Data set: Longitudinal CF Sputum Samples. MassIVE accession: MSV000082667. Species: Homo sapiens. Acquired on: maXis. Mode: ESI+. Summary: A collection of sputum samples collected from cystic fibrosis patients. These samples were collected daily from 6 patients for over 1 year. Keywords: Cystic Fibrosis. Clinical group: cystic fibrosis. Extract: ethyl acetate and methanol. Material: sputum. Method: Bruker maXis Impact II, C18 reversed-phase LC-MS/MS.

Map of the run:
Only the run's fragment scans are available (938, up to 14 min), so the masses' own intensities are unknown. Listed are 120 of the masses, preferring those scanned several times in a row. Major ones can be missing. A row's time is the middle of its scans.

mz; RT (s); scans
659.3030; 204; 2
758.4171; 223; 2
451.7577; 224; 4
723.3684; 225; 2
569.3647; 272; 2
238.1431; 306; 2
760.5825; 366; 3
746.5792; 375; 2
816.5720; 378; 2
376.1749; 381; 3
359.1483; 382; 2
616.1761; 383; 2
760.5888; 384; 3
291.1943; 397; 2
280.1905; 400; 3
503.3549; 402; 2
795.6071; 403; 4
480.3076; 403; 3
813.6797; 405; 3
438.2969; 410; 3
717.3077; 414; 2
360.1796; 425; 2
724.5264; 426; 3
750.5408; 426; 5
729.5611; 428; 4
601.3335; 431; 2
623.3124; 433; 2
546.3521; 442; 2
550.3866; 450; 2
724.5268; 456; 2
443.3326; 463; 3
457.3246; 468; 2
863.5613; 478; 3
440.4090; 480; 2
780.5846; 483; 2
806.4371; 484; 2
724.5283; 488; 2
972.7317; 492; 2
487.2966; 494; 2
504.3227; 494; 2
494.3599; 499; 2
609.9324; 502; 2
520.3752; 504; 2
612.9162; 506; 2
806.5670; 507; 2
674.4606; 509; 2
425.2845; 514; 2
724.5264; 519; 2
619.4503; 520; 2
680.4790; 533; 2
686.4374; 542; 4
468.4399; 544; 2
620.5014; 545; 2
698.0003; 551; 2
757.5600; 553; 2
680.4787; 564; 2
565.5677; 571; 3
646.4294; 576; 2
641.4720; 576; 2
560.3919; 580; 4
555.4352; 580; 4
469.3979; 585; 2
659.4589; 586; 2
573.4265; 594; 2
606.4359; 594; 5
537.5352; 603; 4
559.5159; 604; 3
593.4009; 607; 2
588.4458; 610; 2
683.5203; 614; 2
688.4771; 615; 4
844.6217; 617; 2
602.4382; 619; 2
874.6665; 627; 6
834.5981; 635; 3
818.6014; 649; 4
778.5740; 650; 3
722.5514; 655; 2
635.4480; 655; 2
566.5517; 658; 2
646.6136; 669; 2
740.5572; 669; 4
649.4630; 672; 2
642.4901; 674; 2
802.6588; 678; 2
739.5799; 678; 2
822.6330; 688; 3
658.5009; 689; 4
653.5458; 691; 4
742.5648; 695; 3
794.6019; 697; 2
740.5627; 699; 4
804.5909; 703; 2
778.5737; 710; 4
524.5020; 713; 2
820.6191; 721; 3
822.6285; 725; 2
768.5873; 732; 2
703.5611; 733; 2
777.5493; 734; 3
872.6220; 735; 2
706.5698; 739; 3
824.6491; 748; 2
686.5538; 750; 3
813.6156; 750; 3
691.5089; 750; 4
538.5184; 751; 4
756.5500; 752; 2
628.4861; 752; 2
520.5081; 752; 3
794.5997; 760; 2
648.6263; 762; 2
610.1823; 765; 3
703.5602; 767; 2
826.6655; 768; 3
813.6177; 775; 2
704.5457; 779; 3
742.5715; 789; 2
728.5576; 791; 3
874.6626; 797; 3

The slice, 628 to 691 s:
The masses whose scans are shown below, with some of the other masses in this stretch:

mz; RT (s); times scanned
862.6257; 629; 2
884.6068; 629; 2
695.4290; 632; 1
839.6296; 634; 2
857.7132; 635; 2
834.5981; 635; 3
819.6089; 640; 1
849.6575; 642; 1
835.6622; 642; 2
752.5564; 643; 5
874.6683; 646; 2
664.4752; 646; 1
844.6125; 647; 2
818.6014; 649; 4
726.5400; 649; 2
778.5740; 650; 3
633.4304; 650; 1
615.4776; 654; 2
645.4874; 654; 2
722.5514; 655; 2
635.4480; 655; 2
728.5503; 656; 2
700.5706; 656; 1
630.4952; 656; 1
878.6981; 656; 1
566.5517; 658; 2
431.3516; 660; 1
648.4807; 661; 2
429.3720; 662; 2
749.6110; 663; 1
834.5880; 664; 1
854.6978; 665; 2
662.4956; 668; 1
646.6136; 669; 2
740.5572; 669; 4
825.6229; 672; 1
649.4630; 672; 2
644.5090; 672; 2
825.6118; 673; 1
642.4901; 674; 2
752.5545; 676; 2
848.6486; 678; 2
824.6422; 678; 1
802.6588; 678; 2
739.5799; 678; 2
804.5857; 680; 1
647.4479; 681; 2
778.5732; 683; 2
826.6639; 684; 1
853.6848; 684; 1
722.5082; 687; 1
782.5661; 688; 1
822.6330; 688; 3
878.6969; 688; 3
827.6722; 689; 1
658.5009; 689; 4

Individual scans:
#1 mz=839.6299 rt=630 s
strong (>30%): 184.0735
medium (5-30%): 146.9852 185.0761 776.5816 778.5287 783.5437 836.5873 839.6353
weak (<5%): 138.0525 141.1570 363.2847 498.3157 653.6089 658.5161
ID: Tentative composition C47H88N2O8P+. This scan alone may not settle the call.
Fragment ions:
  146.9852: C4H4O4P+
  363.2847: C18H39N2O5+
  498.3157: C23H49NO8P+

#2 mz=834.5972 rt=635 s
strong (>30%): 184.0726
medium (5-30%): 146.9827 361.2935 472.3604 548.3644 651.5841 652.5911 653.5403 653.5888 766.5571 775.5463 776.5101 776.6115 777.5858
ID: C48H85NO8P+; most likely C48H84NO8P as [M+H]+. No structure assigned. Likely class: Glycerophospholipids.
Fragment ions:
  146.9827: C4H4O4P+
  361.2935: C20H41O5+
  651.5841: C41H80O3P+ (loss of C7H5NO5)
  653.5888: C44H77O3+ (loss of C4H8NO5P)

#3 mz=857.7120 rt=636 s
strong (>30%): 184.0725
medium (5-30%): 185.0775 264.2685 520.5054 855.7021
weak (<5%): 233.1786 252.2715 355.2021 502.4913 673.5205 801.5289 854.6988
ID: Tentative composition C50H99NO7P+. What was isolated is the M+1 isotope of that ion.

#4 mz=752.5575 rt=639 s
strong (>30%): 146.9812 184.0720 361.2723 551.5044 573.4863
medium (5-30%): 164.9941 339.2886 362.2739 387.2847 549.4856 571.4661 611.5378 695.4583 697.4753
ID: Ion formula C43H79NO7P+; adduct and structure open. Likely class: Glycerophospholipids. This scan alone may not settle the call.
Fragment ions:
  164.9941: C4H6O5P+
  339.2886: C21H39O3+
  361.2723: C23H37O3+
  549.4856: C35H65O4+
  551.5044: C35H67O4+
  573.4863: C37H65O4+ (loss of C6H14NO3P)
  611.5378: C41H71O3+ (loss of C2H8NO4P)

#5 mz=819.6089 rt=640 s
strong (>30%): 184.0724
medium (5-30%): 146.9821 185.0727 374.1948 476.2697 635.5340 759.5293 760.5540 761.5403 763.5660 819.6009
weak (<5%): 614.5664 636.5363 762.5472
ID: A weak lead: PC O-40:7, C48H84NO7P, [M+H]+. What was isolated is the M+1 isotope of that ion.

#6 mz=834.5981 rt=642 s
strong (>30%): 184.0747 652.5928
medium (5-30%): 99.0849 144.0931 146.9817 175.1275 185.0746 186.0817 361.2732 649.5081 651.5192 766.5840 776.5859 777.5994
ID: Probably PC 40:6, C48H84NO8P, as [M+H]+.
Fragment ions:
  361.2732: C23H37O3+
  776.5859: C46H83NO6P+ (loss of C2H2O2)

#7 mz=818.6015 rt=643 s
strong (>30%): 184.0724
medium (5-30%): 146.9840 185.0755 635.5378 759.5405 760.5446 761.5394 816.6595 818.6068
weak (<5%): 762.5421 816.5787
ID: C48H85NO7P+; most likely C48H84NO7P as [M+H]+. No structure assigned. Likely class: Glycerophospholipids.
Fragment ions:
  146.9840: C4H4O4P+
  761.5394: C45H78O7P+ (loss of C3H7N)
  818.6068: C48H85NO7P+ (precursor)

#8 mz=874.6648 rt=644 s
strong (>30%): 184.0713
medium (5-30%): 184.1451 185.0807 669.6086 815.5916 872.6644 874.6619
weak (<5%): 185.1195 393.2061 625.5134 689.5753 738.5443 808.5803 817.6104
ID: Probably PC O-44:7, C52H92NO7P, as [M+H]+. This scan alone may not settle the call.
Fragment ions:
  185.0807: C9H13O4+
  738.5443: C42H77NO7P+ (loss of C10H16)
  815.5916: C49H84O7P+ (loss of C3H9N)
  874.6619: C52H93NO7P+ (precursor)

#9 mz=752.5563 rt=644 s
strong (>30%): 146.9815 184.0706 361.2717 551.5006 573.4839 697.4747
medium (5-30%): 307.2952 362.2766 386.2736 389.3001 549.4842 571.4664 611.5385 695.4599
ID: Ion formula C43H79NO7P+; adduct and structure open. This scan alone may not settle the call.

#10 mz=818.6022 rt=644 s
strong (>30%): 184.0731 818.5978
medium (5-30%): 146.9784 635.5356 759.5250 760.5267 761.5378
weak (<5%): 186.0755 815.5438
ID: C48H85NO7P+; most likely C48H84NO7P as [M+H]+. No structure assigned. Likely class: Glycerophospholipids.
Fragment ions:
  759.5250: C45H76O7P+ (loss of C3H9N)
  760.5267: C44H75NO7P+ (loss of C4H10)
  818.5978: C48H85NO7P+ (precursor)

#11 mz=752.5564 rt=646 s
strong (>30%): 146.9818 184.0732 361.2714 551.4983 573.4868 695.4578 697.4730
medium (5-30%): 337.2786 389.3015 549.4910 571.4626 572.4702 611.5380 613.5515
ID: Tentative composition C43H79NO7P+. Likely class: Glycerophospholipids. This scan alone may not settle the call.
Fragment ions:
  361.2714: C23H37O3+
  389.3015: C25H41O3+
  573.4868: C37H65O4+ (loss of C6H14NO3P)
  611.5380: C41H71O3+ (loss of C2H8NO4P)
  613.5515: C41H73O3+ (loss of C2H6NO4P)

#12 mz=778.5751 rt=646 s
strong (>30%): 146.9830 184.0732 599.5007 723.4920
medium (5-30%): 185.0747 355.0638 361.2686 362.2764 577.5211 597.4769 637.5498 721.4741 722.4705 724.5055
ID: Tentative composition C45H81NO7P+. This scan alone may not settle the call.
Fragment ions:
  146.9830: C4H4O4P+
  577.5211: C37H69O4+
  599.5007: C39H67O4+ (loss of C6H14NO3P)

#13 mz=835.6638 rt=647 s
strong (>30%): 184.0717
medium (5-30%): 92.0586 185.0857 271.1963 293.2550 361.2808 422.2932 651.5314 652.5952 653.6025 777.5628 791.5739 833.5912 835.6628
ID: Tentative composition C49H92N2O6P+. Likely class: Sphingolipids.

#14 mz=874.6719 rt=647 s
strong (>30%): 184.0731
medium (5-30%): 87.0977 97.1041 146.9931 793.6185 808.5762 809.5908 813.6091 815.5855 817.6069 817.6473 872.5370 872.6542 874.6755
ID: A weak lead: PC O-44:7, C52H92NO7P, [M+H]+. This scan alone may not settle the call.
Fragment ions:
  813.6091: C50H86O6P+ (loss of C2H7NO)
  815.5855: C49H84O7P+ (loss of C3H9N)
  817.6069: C49H86O7P+ (loss of C3H7N)
  817.6473: C50H90O6P+ (loss of C2H3NO)
  874.6755: C52H93NO7P+ (precursor)

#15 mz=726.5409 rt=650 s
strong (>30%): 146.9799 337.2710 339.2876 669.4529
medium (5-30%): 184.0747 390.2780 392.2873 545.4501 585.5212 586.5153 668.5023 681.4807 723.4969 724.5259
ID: Tentative composition C41H77NO7P+. Likely class: Glycerophospholipids.
Fragment ions:
  337.2710: C21H37O3+
  339.2876: C21H39O3+
  585.5212: C39H69O3+ (loss of C2H8NO4P)
  586.5153: C38H68NO3+ (loss of C3H9O4P)
  668.5023: C38H71NO6P+ (loss of C3H6O)
  681.4807: C39H70O7P+ (loss of C2H7N)

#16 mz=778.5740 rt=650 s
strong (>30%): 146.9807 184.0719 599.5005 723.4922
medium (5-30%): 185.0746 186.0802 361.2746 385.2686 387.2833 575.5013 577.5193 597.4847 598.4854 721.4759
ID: C45H81NO7P+; most likely C45H80NO7P as [M+H]+. No structure assigned.
Fragment ions:
  361.2746: C23H37O3+
  385.2686: C18H42O6P+
  575.5013: C37H67O4+
  577.5193: C37H69O4+
  599.5005: C39H67O4+ (loss of C6H14NO3P)

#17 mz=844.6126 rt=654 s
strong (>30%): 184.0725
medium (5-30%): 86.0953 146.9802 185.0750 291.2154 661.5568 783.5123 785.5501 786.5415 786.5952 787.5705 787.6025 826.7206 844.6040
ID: Tentative composition C50H87NO7P+. This scan alone may not settle the call.
Fragment ions:
  86.0953: C5H12N+
  785.5501: C47H78O7P+ (loss of C3H9N)
  786.5415: C46H77NO7P+ (loss of C4H10)
  787.6025: C48H84O6P+ (loss of C2H3NO)

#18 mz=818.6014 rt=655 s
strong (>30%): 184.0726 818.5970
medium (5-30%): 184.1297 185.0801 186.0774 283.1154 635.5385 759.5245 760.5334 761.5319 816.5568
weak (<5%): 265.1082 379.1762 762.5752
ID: C48H85NO7P+; most likely C48H84NO7P as [M+H]+. No structure assigned. Likely class: Glycerophospholipids.
Fragment ions:
  185.0801: C9H13O4+
  759.5245: C45H76O7P+ (loss of C3H9N)
  818.5970: C48H85NO7P+ (precursor)

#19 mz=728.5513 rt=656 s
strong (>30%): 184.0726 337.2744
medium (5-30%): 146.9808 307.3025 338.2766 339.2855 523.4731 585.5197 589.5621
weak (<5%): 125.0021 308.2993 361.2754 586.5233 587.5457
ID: C41H79NO7P+; most likely C41H78NO7P as [M+H]+. No structure assigned. Likely class: Glycerophospholipids. This scan alone may not settle the call.
Fragment ions:
  337.2744: C21H37O3+
  339.2855: C21H39O3+
  523.4731: C33H63O4+

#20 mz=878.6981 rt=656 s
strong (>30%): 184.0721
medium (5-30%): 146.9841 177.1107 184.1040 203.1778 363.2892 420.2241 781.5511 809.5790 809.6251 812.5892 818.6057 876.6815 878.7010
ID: C52H97NO7P+; most likely C52H96NO7P as [M+H]+. No structure assigned. Likely class: Glycerophospholipids.
Fragment ions:
  146.9841: C4H4O4P+
  203.1778: C15H23+
  363.2892: C23H39O3+
  878.7010: C52H97NO7P+ (precursor)

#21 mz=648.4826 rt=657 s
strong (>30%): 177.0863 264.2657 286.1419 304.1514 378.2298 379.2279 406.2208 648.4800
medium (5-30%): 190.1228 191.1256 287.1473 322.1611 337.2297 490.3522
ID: Tentative composition C38H66NO7+. This scan alone may not settle the call.
Fragment ions:
  190.1228: C12H16NO+
  191.1256: C9H19O4+
  264.2657: C18H34N+
  286.1419: C17H20NO3+
  378.2298: C21H32NO5+
  406.2208: C22H32NO6+
  490.3522: C29H48NO5+ (loss of C9H18O2)
  648.4800: C38H66NO7+ (precursor)

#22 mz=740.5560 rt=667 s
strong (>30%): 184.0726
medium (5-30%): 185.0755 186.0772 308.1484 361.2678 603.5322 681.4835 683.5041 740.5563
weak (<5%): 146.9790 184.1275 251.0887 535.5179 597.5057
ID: Probably PC O-34:4, C42H78NO7P, as [M+H]+.
Fragment ions:
  603.5322: C39H71O4+ (loss of C3H8NO3P)
  681.4835: C39H70O7P+ (loss of C3H9N)
  683.5041: C39H72O7P+ (loss of C3H7N)
  740.5563: C42H79NO7P+ (precursor)

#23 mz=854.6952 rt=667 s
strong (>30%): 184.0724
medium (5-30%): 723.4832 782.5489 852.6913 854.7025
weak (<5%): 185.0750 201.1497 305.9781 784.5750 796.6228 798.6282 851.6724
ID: C50H97NO7P+; most likely C50H96NO7P as [M+H]+. No structure assigned.

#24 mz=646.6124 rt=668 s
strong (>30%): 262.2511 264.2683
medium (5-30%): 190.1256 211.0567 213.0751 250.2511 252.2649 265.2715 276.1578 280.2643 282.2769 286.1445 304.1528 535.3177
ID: [M+H]+ of Cer 42:3;O2, C42H79NO3 (rule-based lipid annotation).
Fragment ions:
  250.2511: C17H32N+
  262.2511: C18H32N+
  264.2683: C18H34N+
  280.2643: C18H34NO+
  282.2769: C18H36NO+

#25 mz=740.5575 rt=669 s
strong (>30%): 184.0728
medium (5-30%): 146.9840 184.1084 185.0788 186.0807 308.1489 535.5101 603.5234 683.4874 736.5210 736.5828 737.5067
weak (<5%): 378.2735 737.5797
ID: C42H79NO7P+; most likely C42H78NO7P as [M+H]+. No structure assigned. Likely class: Glycerophospholipids.
Fragment ions:
  146.9840: C4H4O4P+
  184.1084: C6H19NO3P+
  378.2735: C19H41NO4P+

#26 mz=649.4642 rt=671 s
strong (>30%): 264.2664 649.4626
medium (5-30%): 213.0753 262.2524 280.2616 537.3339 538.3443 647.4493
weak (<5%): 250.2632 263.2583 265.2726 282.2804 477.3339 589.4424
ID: Tentative composition C38H65O8+. This scan alone may not settle the call.

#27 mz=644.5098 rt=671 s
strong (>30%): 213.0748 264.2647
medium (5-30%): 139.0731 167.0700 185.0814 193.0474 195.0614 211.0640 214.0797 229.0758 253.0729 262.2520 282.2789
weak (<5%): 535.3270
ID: Lipid: HexCer 30:1;O2 (C36H69NO8, [M+H]+).
Fragment ions:
  167.0700: C9H11O3+
  185.0814: C9H13O4+
  193.0474: C10H9O4+
  213.0748: C10H13O5+
  262.2520: C18H32N+
  282.2789: C18H36NO+

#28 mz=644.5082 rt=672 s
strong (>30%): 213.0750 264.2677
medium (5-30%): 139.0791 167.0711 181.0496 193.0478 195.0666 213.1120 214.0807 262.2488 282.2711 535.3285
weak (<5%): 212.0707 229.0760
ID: [M+H]+ of HexCer 18:1;O2/12:0, C36H69NO8 (rule-based lipid annotation).
Fragment ions:
  167.0711: C9H11O3+
  181.0496: C9H9O4+
  193.0478: C10H9O4+
  212.0707: C13H10NO2+
  213.0750: C10H13O5+
  213.1120: C11H17O4+
  264.2677: C18H34N+

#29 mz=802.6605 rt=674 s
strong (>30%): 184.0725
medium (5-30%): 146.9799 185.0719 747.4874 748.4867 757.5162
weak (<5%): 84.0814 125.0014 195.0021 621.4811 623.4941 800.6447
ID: Tentative composition C46H93NO7P+. Likely class: Glycerophospholipids. This scan alone may not settle the call.
Fragment ions:
  621.4811: C34H70O7P+ (loss of C12H23N)
  623.4941: C34H72O7P+ (loss of C12H21N)

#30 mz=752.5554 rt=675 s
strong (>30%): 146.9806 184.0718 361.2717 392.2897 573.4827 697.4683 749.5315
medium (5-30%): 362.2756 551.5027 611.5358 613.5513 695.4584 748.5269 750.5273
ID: Tentative composition C43H79NO7P+. Likely class: Glycerophospholipids.
Fragment ions:
  361.2717: C23H37O3+
  392.2897: C20H43NO4P+
  551.5027: C35H67O4+
  611.5358: C41H71O3+ (loss of C2H8NO4P)

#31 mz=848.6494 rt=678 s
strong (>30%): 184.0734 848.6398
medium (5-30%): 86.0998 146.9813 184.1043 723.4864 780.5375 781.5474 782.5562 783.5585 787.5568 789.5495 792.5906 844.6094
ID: Probably PC O-42:6, C50H90NO7P, as [M+H]+.

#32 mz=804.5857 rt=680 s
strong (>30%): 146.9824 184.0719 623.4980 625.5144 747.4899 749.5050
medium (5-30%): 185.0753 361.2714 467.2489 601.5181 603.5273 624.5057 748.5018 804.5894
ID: Tentative composition C47H83NO7P+. This spectrum alone may not be enough to confirm it.
Fragment ions:
  146.9824: C4H4O4P+
  361.2714: C23H37O3+
  601.5181: C39H69O4+
  624.5057: C37H71NO4P+ (loss of C10H12O3)
  804.5894: C47H83NO7P+ (precursor)

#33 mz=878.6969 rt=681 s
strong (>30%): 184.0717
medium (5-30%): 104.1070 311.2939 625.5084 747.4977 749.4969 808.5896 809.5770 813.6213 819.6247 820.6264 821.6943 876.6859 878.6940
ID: C52H97NO7P+; most likely C52H96NO7P as [M+H]+. No structure assigned. Likely class: Glycerophospholipids.
Fragment ions:
  104.1070: C5H14NO+
  311.2939: C20H39O2+
  819.6247: C49H88O7P+ (loss of C3H9N)
  820.6264: C48H87NO7P+ (loss of C4H10)
  878.6940: C52H97NO7P+ (precursor)

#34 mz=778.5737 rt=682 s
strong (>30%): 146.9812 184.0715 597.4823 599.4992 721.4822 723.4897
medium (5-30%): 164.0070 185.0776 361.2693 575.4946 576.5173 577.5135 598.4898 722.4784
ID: Tentative composition C45H81NO7P+.
Fragment ions:
  598.4898: C35H69NO4P+ (loss of C10H12O3)
  599.4992: C39H67O4+ (loss of C6H14NO3P)

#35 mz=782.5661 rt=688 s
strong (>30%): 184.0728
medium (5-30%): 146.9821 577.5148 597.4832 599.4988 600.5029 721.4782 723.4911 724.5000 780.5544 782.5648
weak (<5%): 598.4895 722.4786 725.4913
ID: Ion formula C42H82NNaO8P+; adduct and structure open. Likely class: Glycerophospholipids.
Fragment ions:
  146.9821: C2H5NaO4P+
  723.4911: C39H73NaO8P+ (loss of C3H9N)
  782.5648: C42H82NNaO8P+ (precursor)

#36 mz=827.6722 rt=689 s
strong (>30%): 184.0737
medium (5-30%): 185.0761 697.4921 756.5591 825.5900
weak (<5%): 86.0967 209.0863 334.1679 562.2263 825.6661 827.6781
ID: Probably PC O-40:3, C48H92NO7P, as [M+H]+. What was isolated is the M+1 isotope of that ion.

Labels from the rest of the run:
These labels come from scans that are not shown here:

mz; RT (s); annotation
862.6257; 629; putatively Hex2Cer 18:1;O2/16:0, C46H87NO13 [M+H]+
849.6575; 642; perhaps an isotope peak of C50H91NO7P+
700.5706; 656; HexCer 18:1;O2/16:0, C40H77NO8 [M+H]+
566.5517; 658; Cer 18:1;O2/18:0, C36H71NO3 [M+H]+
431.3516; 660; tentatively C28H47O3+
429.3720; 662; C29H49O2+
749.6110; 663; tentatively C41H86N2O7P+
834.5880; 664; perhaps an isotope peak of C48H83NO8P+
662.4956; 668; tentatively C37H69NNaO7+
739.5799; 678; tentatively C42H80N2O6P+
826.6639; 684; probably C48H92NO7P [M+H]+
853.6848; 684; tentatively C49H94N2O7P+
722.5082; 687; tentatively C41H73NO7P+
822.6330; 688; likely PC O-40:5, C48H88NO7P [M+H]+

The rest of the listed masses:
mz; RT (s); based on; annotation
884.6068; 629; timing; probably [M+Na]+ of the molecule that gives 862.6257 (putatively Hex2Cer 18:1;O2/16:0)
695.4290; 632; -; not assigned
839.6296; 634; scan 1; tentatively C47H88N2O8P+
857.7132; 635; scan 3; perhaps an isotope peak of C50H99NO7P+
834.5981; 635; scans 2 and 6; likely PC 40:6, C48H84NO8P [M+H]+
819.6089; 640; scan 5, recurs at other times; perhaps an isotope peak of C48H85NO7P+ (perhaps background, or a peak's tail)
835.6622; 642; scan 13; tentatively C49H92N2O6P+
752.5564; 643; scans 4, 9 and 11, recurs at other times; probably C43H79NO7P+ (perhaps background, or a peak's tail)
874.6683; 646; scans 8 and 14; likely PC O-44:7, C52H92NO7P [M+H]+
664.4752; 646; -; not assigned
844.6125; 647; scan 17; tentatively C50H87NO7P+
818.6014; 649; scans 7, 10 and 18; probably C48H84NO7P [M+H]+
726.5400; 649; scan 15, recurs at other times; tentatively C41H77NO7P+ (perhaps background, or a peak's tail)
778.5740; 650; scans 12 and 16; probably C45H80NO7P [M+H]+
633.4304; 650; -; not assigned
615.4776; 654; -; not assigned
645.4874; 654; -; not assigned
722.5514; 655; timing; probably [M+Na]+ of the molecule that gives 700.5706 (HexCer 18:1;O2/16:0)
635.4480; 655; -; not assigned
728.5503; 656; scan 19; probably C41H78NO7P [M+H]+
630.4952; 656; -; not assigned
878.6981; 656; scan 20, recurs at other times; probably C52H96NO7P [M+H]+ (perhaps background, or a peak's tail)
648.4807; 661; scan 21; tentatively C38H66NO7+
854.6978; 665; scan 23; probably C50H96NO7P [M+H]+
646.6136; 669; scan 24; Cer 42:3;O2, C42H79NO3 [M+H]+
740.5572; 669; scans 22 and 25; likely PC O-34:4, C42H78NO7P [M+H]+
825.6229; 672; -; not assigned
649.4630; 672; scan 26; tentatively C38H65O8+
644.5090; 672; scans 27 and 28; HexCer 30:1;O2, C36H69NO8 [M+H]+
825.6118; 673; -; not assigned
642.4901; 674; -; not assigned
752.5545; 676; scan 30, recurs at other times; tentatively C43H79NO7P+ (perhaps background, or a peak's tail)
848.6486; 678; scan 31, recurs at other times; likely PC O-42:6, C50H90NO7P [M+H]+ (perhaps background, or a peak's tail)
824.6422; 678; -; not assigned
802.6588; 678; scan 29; tentatively C46H93NO7P+
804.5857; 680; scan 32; tentatively C47H83NO7P+
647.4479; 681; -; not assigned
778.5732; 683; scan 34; tentatively C45H81NO7P+
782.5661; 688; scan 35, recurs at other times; C42H82NNaO8P+ (perhaps background, or a peak's tail)
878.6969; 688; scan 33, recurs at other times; probably C52H96NO7P [M+H]+ (perhaps background, or a peak's tail)
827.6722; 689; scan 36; perhaps an isotope peak of C48H93NO7P+
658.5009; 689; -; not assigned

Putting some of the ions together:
- At 629 s, 2 masses probably come from one molecule, putatively Hex2Cer 18:1;O2/16:0 (C46H87NO13): 862.6257 [M+H]+ and 884.6068 [M+Na]+.
- At 656 s, 2 masses probably come from one molecule, HexCer 18:1;O2/16:0 (C40H77NO8): 700.5706 [M+H]+ and 722.5514 [M+Na]+.